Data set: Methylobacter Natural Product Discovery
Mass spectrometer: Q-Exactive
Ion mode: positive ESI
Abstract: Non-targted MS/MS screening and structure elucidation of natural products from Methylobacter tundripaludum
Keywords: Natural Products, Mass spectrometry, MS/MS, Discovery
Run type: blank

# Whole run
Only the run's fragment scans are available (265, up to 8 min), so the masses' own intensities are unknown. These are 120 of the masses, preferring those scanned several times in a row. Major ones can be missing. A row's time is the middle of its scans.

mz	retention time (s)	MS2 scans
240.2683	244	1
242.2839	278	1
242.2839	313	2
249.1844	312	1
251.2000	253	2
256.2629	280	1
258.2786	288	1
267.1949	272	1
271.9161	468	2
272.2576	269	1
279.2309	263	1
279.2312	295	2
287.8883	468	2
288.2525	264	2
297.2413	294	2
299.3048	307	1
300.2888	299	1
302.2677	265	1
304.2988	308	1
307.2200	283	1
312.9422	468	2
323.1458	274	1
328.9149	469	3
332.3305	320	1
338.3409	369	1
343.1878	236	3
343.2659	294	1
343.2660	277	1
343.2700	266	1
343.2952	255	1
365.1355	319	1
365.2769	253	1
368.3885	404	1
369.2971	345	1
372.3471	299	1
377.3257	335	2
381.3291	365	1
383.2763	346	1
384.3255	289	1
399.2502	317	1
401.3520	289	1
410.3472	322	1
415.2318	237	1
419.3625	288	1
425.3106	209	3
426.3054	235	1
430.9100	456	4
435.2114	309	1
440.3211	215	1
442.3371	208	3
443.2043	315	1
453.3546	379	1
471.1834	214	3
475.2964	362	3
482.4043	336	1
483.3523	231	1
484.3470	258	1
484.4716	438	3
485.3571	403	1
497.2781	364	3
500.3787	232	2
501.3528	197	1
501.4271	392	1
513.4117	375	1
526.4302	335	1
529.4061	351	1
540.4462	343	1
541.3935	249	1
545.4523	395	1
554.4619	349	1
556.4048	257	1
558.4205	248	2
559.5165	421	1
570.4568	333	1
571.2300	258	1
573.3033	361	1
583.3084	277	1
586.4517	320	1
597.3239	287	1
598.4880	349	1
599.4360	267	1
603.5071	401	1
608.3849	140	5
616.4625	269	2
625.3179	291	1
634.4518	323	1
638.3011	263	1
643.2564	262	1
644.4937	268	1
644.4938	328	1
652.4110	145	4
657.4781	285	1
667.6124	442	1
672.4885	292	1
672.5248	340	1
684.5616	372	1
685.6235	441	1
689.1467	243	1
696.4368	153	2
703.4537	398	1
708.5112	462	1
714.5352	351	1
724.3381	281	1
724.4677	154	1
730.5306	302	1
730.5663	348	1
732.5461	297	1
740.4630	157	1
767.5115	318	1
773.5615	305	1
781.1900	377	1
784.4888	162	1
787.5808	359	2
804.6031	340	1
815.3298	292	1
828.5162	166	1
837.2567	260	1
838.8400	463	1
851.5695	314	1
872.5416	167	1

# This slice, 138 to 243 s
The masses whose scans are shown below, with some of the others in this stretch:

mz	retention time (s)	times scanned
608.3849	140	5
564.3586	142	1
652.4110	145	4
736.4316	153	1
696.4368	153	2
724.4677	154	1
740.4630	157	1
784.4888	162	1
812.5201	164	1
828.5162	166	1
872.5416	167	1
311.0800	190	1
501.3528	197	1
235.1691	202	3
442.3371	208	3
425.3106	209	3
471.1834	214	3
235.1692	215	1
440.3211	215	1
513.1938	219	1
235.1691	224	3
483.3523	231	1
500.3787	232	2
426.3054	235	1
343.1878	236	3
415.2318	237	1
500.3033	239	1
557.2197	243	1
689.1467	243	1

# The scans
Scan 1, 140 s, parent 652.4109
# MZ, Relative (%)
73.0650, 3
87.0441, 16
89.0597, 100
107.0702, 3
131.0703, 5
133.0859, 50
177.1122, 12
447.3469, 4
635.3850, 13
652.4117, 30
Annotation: Level 3: C28H58O15 | [M+NH4]+ | HO-PEG14-OH or isomer | OCCOCCOCCOCCOCCOCCOCCOCCOCCOCCOCCOCCOCCOCCO

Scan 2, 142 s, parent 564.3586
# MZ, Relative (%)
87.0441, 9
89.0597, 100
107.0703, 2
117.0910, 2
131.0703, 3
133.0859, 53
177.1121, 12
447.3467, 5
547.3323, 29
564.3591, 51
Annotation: [M+NH4]+ of dodecaethylene glycol (C24H50O13); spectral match. OCCOCCOCCOCCOCCOCCOCCOCCOCCOCCOCCOCCO No standard was run, so an isomer is possible. Belongs to Organic oxygen compounds > Organooxygen compounds.

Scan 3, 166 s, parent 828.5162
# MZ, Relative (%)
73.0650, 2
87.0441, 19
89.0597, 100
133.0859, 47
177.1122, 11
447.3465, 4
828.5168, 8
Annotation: [M+NH4]+ of C36H74O19; best candidate, uncertain: OCCOCCOCCOCCOCCOCCOCCOCCOCCOCCOCCOCCOCCOCCOCCOCCOCCOCCO. Estimated probability 0.69. Likely class: Organooxygen compounds.
Possible structures for C36H74O19 [M+NH4]+ (probability):
- OCCOCCOCCOCCOCCOCCOCCOCCOCCOCCOCCOCCOCCOCCOCCOCCOCCOCCO, p=69%
- not listed, p=31%

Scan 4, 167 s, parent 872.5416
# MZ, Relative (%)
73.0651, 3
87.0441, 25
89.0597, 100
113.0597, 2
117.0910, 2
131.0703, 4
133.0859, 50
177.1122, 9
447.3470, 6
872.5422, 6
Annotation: [M+NH4]+ of C38H78O20, probably OCCOCCOCCOCCOCCOCCOCCOCCOCCOCCOCCOCCOCCOCCOCCOCCOCCOCCOCCO. Estimated probability 0.73. Likely class: Organooxygen compounds.
Possible structures for C38H78O20 [M+NH4]+ (probability):
- OCCOCCOCCOCCOCCOCCOCCOCCOCCOCCOCCOCCOCCOCCOCCOCCOCCOCCOCCO, p=73%
- not listed, p=27%

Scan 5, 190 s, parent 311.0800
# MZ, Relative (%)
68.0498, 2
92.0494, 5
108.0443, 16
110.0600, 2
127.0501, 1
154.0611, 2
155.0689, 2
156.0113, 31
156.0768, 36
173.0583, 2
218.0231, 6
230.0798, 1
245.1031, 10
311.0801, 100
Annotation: Level 2: Sulfadimethoxine | C12H14N4O4S | [M+H]+ | O=S(=O)(Nc1cc(OC)nc(OC)n1)c1ccc(N)cc1. Class: Benzenoids > Benzene and substituted derivatives.

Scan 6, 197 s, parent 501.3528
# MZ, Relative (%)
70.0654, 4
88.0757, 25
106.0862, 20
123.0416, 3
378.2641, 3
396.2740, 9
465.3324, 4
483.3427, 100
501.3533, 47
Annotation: Neutral losses: H2O to 483.3427. Best ion formula, uncertain: C26H49N2O7+. Estimated probability 0.82.

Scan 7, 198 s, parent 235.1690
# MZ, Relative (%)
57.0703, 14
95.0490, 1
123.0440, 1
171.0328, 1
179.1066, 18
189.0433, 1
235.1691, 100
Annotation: Neutral losses: C4H8 to 179.1066. [M+H]+ of C15H22O2, probably 3,5-Ditert-butyl-4-hydroxybenzaldehyde, CC(C)(C)c1cc(C=O)cc(C(C)(C)C)c1O. Estimated probability 0.76.
Possible structures for C15H22O2 [M+H]+ (probability):
- 3,5-Ditert-butyl-4-hydroxybenzaldehyde, CC(C)(C)c1cc(C=O)cc(C(C)(C)C)c1O, p=76%
- 3,5-Di-tert-butylsalicylaldehyde, CC(C)(C)c1cc(C=O)c(O)c(C(C)(C)C)c1, p=6%
- not listed, p=18%

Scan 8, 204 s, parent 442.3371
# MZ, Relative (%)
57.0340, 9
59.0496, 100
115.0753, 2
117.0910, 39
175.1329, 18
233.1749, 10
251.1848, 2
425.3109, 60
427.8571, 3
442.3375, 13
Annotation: Neutral losses: NH3 to 425.3109. [M+NH4]+ of C21H44O8, probably PPG (7), CC(O)COC(C)COC(C)COC(C)COC(C)COC(C)COC(C)CO. Estimated probability 0.83. Likely class: Organooxygen compounds.
Possible structures for C21H44O8 [M+NH4]+ (probability):
- PPG (7), CC(O)COC(C)COC(C)COC(C)COC(C)COC(C)COC(C)CO, p=83%
- CC(O)COCC(C)OCC(C)OCC(C)OCC(C)OCC(C)OCC(C)O, p=3%
- not listed, p=14%

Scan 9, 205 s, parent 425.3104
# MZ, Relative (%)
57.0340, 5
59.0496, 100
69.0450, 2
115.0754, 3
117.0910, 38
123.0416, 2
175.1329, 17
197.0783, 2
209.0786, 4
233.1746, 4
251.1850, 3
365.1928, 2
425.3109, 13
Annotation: Comes out with scan 8, and together they fit one molecule, C21H44O8, as [M+NH4]+ there and [M+H]+ here. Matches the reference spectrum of PPG (7). Formula C21H44O8, ion [M+H]+, structure CC(O)COC(C)COC(C)COC(C)COC(C)COC(C)COC(C)CO. Class: Organooxygen compounds.

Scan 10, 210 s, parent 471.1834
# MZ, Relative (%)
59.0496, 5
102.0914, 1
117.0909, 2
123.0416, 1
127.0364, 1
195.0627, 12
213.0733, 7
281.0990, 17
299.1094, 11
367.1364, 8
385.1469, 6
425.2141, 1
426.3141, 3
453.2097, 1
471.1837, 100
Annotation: [M+Na]+ of C20H32O11, probably CC(O)CC(=O)OC(C)CC(=O)OC(C)CC(=O)OC(C)CC(=O)OC(C)CC(=O)O. Estimated probability 0.77. Likely class: Carboxylic acids and derivatives.
Possible structures for C20H32O11 [M+Na]+ (probability):
- CC(O)CC(=O)OC(C)CC(=O)OC(C)CC(=O)OC(C)CC(=O)OC(C)CC(=O)O, p=77%
- not listed, p=23%

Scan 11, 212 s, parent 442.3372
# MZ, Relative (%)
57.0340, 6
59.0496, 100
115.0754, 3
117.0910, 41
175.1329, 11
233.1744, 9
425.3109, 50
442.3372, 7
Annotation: Neutral losses: NH3 to 425.3109. [M+NH4]+ of C21H44O8, probably PPG (7), CC(O)COC(C)COC(C)COC(C)COC(C)COC(C)COC(C)CO. Estimated probability 0.84. Likely class: Organooxygen compounds.
Possible structures for C21H44O8 [M+NH4]+ (probability):
- PPG (7), CC(O)COC(C)COC(C)COC(C)COC(C)COC(C)COC(C)CO, p=84%
- CC(O)COCC(C)OCC(C)OCC(C)OCC(C)OCC(C)OCC(C)O, p=3%
- not listed, p=13%

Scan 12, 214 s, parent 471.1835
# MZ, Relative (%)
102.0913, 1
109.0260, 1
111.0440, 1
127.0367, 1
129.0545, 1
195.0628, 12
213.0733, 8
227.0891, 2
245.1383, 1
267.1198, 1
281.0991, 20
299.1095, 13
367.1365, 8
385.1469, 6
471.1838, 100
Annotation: [M+Na]+ of C20H32O11, probably CC(O)CC(=O)OC(C)CC(=O)OC(C)CC(=O)OC(C)CC(=O)OC(C)CC(=O)O. Estimated probability 0.78. Likely class: Carboxylic acids and derivatives.
Possible structures for C20H32O11 [M+Na]+ (probability):
- CC(O)CC(=O)OC(C)CC(=O)OC(C)CC(=O)OC(C)CC(=O)OC(C)CC(=O)O, p=78%
- not listed, p=22%

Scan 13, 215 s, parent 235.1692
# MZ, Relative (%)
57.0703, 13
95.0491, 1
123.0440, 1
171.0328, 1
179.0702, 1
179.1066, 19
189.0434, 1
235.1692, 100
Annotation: Neutral losses: C4H8 to 179.1066. [M+H]+ of C15H22O2, probably 3,5-Ditert-butyl-4-hydroxybenzaldehyde, CC(C)(C)c1cc(C=O)cc(C(C)(C)C)c1O. Estimated probability 0.76.
Possible structures for C15H22O2 [M+H]+ (probability):
- 3,5-Ditert-butyl-4-hydroxybenzaldehyde, CC(C)(C)c1cc(C=O)cc(C(C)(C)C)c1O, p=76%
- 3,5-Di-tert-butylsalicylaldehyde, CC(C)(C)c1cc(C=O)c(O)c(C(C)(C)C)c1, p=6%
- not listed, p=18%

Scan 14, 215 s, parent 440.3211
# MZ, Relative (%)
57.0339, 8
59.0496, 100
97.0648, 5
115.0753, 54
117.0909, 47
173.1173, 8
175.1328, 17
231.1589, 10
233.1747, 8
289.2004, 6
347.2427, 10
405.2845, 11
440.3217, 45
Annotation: C21H46NO8+; most likely C21H42O8 as [M+NH4]+. No structure assigned. Estimated probability 0.98. Likely class: Organooxygen compounds.
Possible structures for C21H42O8 [M+NH4]+ (probability):
- CC(O)COC(C)COC(C)COC(C)COC(C)COC(C)COCC1CO1 (in silico), p=10%
- CC(=O)COC(C)COC(C)COC(C)COC(C)COC(C)COC(C)CO (in silico), p=3%
- not listed, p=87%

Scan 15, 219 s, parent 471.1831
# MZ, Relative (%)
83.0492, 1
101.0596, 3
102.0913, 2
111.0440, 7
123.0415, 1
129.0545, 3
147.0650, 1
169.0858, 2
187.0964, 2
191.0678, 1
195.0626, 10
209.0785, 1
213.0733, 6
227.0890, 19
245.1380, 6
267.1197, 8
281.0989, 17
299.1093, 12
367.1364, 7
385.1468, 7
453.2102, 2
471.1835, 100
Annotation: C20H32NaO11+; most likely C20H32O11 as [M+Na]+. No structure assigned. Estimated probability 0.99.
Possible structures for C20H32O11 [M+Na]+ (probability):
- CC(O)CC(=O)OC(C)CC(=O)OC(C)CC(=O)OC(C)CC(=O)OC(C)CC(=O)O, p=48%
- not listed, p=52%

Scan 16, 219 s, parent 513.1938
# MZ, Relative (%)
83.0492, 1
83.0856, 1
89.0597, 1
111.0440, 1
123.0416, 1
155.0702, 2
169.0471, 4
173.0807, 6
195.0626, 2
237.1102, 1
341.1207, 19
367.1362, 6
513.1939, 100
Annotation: C22H34NaO12+; most likely C22H34O12 as [M+Na]+. No structure assigned. Estimated probability 0.99. Likely class: Carboxylic acids and derivatives.
Possible structures for C22H34O12 [M+Na]+ (probability):
- O=C(O)CCCCC(=O)OCCOC(=O)CCCCC(=O)OCCOC(=O)CCCCC(=O)O (in silico), p=17%
- not listed, p=83%

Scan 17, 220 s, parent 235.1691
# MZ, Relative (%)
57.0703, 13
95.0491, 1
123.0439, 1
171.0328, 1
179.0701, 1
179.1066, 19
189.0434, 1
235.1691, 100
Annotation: Neutral losses: C4H8 to 179.1066. [M+H]+ of C15H22O2, probably 3,5-Ditert-butyl-4-hydroxybenzaldehyde, CC(C)(C)c1cc(C=O)cc(C(C)(C)C)c1O. Estimated probability 0.76.
Possible structures for C15H22O2 [M+H]+ (probability):
- 3,5-Ditert-butyl-4-hydroxybenzaldehyde, CC(C)(C)c1cc(C=O)cc(C(C)(C)C)c1O, p=76%
- 3,5-Di-tert-butylsalicylaldehyde, CC(C)(C)c1cc(C=O)c(O)c(C(C)(C)C)c1, p=6%
- not listed, p=18%

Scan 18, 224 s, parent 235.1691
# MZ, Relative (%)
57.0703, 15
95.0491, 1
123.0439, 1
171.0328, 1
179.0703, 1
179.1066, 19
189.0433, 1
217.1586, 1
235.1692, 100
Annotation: Composition C15H23O2+; not identified further. Estimated probability 1.00.

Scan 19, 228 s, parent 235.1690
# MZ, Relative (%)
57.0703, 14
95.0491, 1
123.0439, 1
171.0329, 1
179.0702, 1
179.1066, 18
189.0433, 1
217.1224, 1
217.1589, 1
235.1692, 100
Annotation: Composition C15H23O2+; not identified further. Estimated probability 1.00.

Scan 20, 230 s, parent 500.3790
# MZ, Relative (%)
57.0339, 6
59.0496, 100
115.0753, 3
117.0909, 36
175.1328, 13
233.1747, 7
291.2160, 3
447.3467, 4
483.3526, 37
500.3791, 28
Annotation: Neutral losses: NH3 to 483.3526. [M+NH4]+ of C24H50O9, probably PPG (8), CC(O)COC(C)COC(C)COC(C)COC(C)COC(C)COC(C)COC(C)CO. Estimated probability 0.71. Likely class: Organooxygen compounds.
Possible structures for C24H50O9 [M+NH4]+ (probability):
- PPG (8), CC(O)COC(C)COC(C)COC(C)COC(C)COC(C)COC(C)COC(C)CO, p=71%
- CC(O)COC(C)COC(C)COC(C)COCC(C)OCC(C)OCC(C)OCC(C)O, p=6%
- not listed, p=23%

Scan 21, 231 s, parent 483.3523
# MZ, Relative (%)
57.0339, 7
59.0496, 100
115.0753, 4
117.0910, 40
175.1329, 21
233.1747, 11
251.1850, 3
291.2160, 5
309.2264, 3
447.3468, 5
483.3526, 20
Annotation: Comes out with scan 20, and the two masses fit one molecule, C24H50O9, as [M+NH4]+ there and [M+H]+ here. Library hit: PPG (8); C24H50O9; [M+H]+; CC(O)COC(C)COC(C)COC(C)COC(C)COC(C)COC(C)COC(C)CO. (Organic oxygen compounds / Organooxygen compounds)

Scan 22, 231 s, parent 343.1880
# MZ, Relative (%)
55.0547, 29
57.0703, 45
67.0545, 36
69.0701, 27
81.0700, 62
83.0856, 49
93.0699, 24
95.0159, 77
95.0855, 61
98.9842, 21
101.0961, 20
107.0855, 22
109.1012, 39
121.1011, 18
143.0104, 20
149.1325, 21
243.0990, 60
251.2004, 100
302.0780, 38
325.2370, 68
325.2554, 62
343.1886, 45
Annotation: Best ion formula, uncertain: C14H32O7P+. Estimated probability 0.59.

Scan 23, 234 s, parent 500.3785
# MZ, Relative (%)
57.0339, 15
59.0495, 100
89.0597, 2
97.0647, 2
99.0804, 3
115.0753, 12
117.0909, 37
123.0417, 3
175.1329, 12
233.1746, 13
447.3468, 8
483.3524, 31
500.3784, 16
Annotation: Neutral losses: NH3 to 483.3524. [M+NH4]+ of C24H50O9, probably PPG (8), CC(O)COC(C)COC(C)COC(C)COC(C)COC(C)COC(C)COC(C)CO. Estimated probability 0.70. Likely class: Organooxygen compounds.
Possible structures for C24H50O9 [M+NH4]+ (probability):
- PPG (8), CC(O)COC(C)COC(C)COC(C)COC(C)COC(C)COC(C)COC(C)CO, p=70%
- CC(O)COC(C)COC(C)COC(C)COCC(C)OCC(C)OCC(C)OCC(C)O, p=6%
- not listed, p=24%

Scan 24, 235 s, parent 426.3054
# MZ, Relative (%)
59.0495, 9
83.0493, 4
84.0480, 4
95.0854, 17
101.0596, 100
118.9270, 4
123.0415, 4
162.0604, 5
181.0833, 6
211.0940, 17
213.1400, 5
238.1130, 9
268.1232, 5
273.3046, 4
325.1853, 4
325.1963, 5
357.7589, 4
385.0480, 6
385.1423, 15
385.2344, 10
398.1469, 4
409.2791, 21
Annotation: Neutral losses: NH3 to 409.2791. Low-mass fragments fit 101.0596 C5H9O2+, 95.0854 C7H11+, 59.0495 C3H7O+. Candidate ion formulas, none certain: C20H44NO8+, score 0.36.

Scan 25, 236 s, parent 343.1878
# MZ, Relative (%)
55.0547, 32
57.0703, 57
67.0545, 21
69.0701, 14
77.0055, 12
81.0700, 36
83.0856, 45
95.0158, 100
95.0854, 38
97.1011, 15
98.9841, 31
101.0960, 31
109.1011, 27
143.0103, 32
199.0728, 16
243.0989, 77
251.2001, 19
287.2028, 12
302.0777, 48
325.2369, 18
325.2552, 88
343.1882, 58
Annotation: Best ion formula, uncertain: C14H32O7P+. Estimated probability 0.59.

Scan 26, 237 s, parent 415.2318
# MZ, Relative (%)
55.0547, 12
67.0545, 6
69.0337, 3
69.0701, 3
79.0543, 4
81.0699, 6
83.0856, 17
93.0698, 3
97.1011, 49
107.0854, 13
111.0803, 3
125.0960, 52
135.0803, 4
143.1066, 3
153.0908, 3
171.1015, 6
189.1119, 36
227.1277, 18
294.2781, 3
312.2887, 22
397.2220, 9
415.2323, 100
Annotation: Composition C21H35O8+; not identified further. Estimated probability 0.94.

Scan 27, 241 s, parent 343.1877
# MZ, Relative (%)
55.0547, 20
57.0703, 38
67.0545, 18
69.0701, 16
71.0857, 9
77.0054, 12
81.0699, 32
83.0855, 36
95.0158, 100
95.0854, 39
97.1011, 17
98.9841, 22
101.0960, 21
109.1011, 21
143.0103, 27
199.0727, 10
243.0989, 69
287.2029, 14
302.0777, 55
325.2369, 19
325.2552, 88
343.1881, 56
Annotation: Best ion formula, uncertain: C14H32O7P+. Estimated probability 0.59.

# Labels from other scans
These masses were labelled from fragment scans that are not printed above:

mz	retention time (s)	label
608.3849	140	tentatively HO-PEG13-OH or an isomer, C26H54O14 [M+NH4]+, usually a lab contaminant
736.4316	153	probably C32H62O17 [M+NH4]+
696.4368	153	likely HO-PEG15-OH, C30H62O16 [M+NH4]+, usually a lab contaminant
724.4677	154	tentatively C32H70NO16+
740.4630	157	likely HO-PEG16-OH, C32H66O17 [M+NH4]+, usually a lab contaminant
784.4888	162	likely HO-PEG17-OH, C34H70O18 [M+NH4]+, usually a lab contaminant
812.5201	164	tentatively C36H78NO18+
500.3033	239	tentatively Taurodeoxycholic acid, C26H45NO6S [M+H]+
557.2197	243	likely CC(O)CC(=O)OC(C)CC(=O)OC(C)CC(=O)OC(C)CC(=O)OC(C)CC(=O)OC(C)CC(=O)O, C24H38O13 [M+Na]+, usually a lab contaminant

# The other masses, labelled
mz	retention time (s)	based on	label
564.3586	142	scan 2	putatively dodecaethylene glycol, C24H50O13 [M+NH4]+, usually a lab contaminant
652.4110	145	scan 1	tentatively HO-PEG14-OH or an isomer, C28H58O15 [M+NH4]+, usually a lab contaminant
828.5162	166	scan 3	tentatively OCCOCCOCCOCCOCCOCCOCCOCCOCCOCCOCCOCCOCCOCCOCCOCCOCCOCCO, C36H74O19 [M+NH4]+, usually a lab contaminant
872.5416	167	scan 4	likely OCCOCCOCCOCCOCCOCCOCCOCCOCCOCCOCCOCCOCCOCCOCCOCCOCCOCCOCCO, C38H78O20 [M+NH4]+, usually a lab contaminant
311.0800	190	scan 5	putatively Sulfadimethoxine, C12H14N4O4S [M+H]+, often an added standard
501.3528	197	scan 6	tentatively C26H49N2O7+
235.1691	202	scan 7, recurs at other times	likely 3,5-Ditert-butyl-4-hydroxybenzaldehyde, C15H22O2 [M+H]+, usually a lab contaminant (perhaps background, or a peak's tail)
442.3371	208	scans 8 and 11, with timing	probably [M+NH4]+ of the molecule that gives 425.3106 (putatively PPG (7)), usually a lab contaminant
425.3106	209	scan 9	putatively PPG (7), C21H44O8 [M+H]+, usually a lab contaminant
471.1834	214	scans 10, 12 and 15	likely CC(O)CC(=O)OC(C)CC(=O)OC(C)CC(=O)OC(C)CC(=O)OC(C)CC(=O)O, C20H32O11 [M+Na]+
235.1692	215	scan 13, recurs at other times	likely 3,5-Ditert-butyl-4-hydroxybenzaldehyde, C15H22O2 [M+H]+, usually a lab contaminant (perhaps background, or a peak's tail)
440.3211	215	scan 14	probably C21H42O8 [M+NH4]+
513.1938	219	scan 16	probably C22H34O12 [M+Na]+
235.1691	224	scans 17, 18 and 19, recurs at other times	likely 3,5-Ditert-butyl-4-hydroxybenzaldehyde, C15H22O2 [M+H]+, usually a lab contaminant (perhaps background, or a peak's tail)
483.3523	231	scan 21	putatively PPG (8), C24H50O9 [M+H]+, usually a lab contaminant
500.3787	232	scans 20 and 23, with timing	probably [M+NH4]+ of the molecule that gives 483.3523 (putatively PPG (8)), usually a lab contaminant
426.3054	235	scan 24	unknown
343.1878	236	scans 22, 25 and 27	tentatively C14H32O7P+
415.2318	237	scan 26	C21H35O8+
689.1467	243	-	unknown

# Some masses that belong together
- At 209 s, 2 masses probably come from one molecule, putatively PPG (7) (C21H44O8), usually a lab contaminant: 425.3106 [M+H]+ and 442.3371 [M+NH4]+.
- At 231 s, 2 masses probably come from one molecule, putatively PPG (8) (C24H50O9), usually a lab contaminant: 483.3523 [M+H]+ and 500.3787 [M+NH4]+.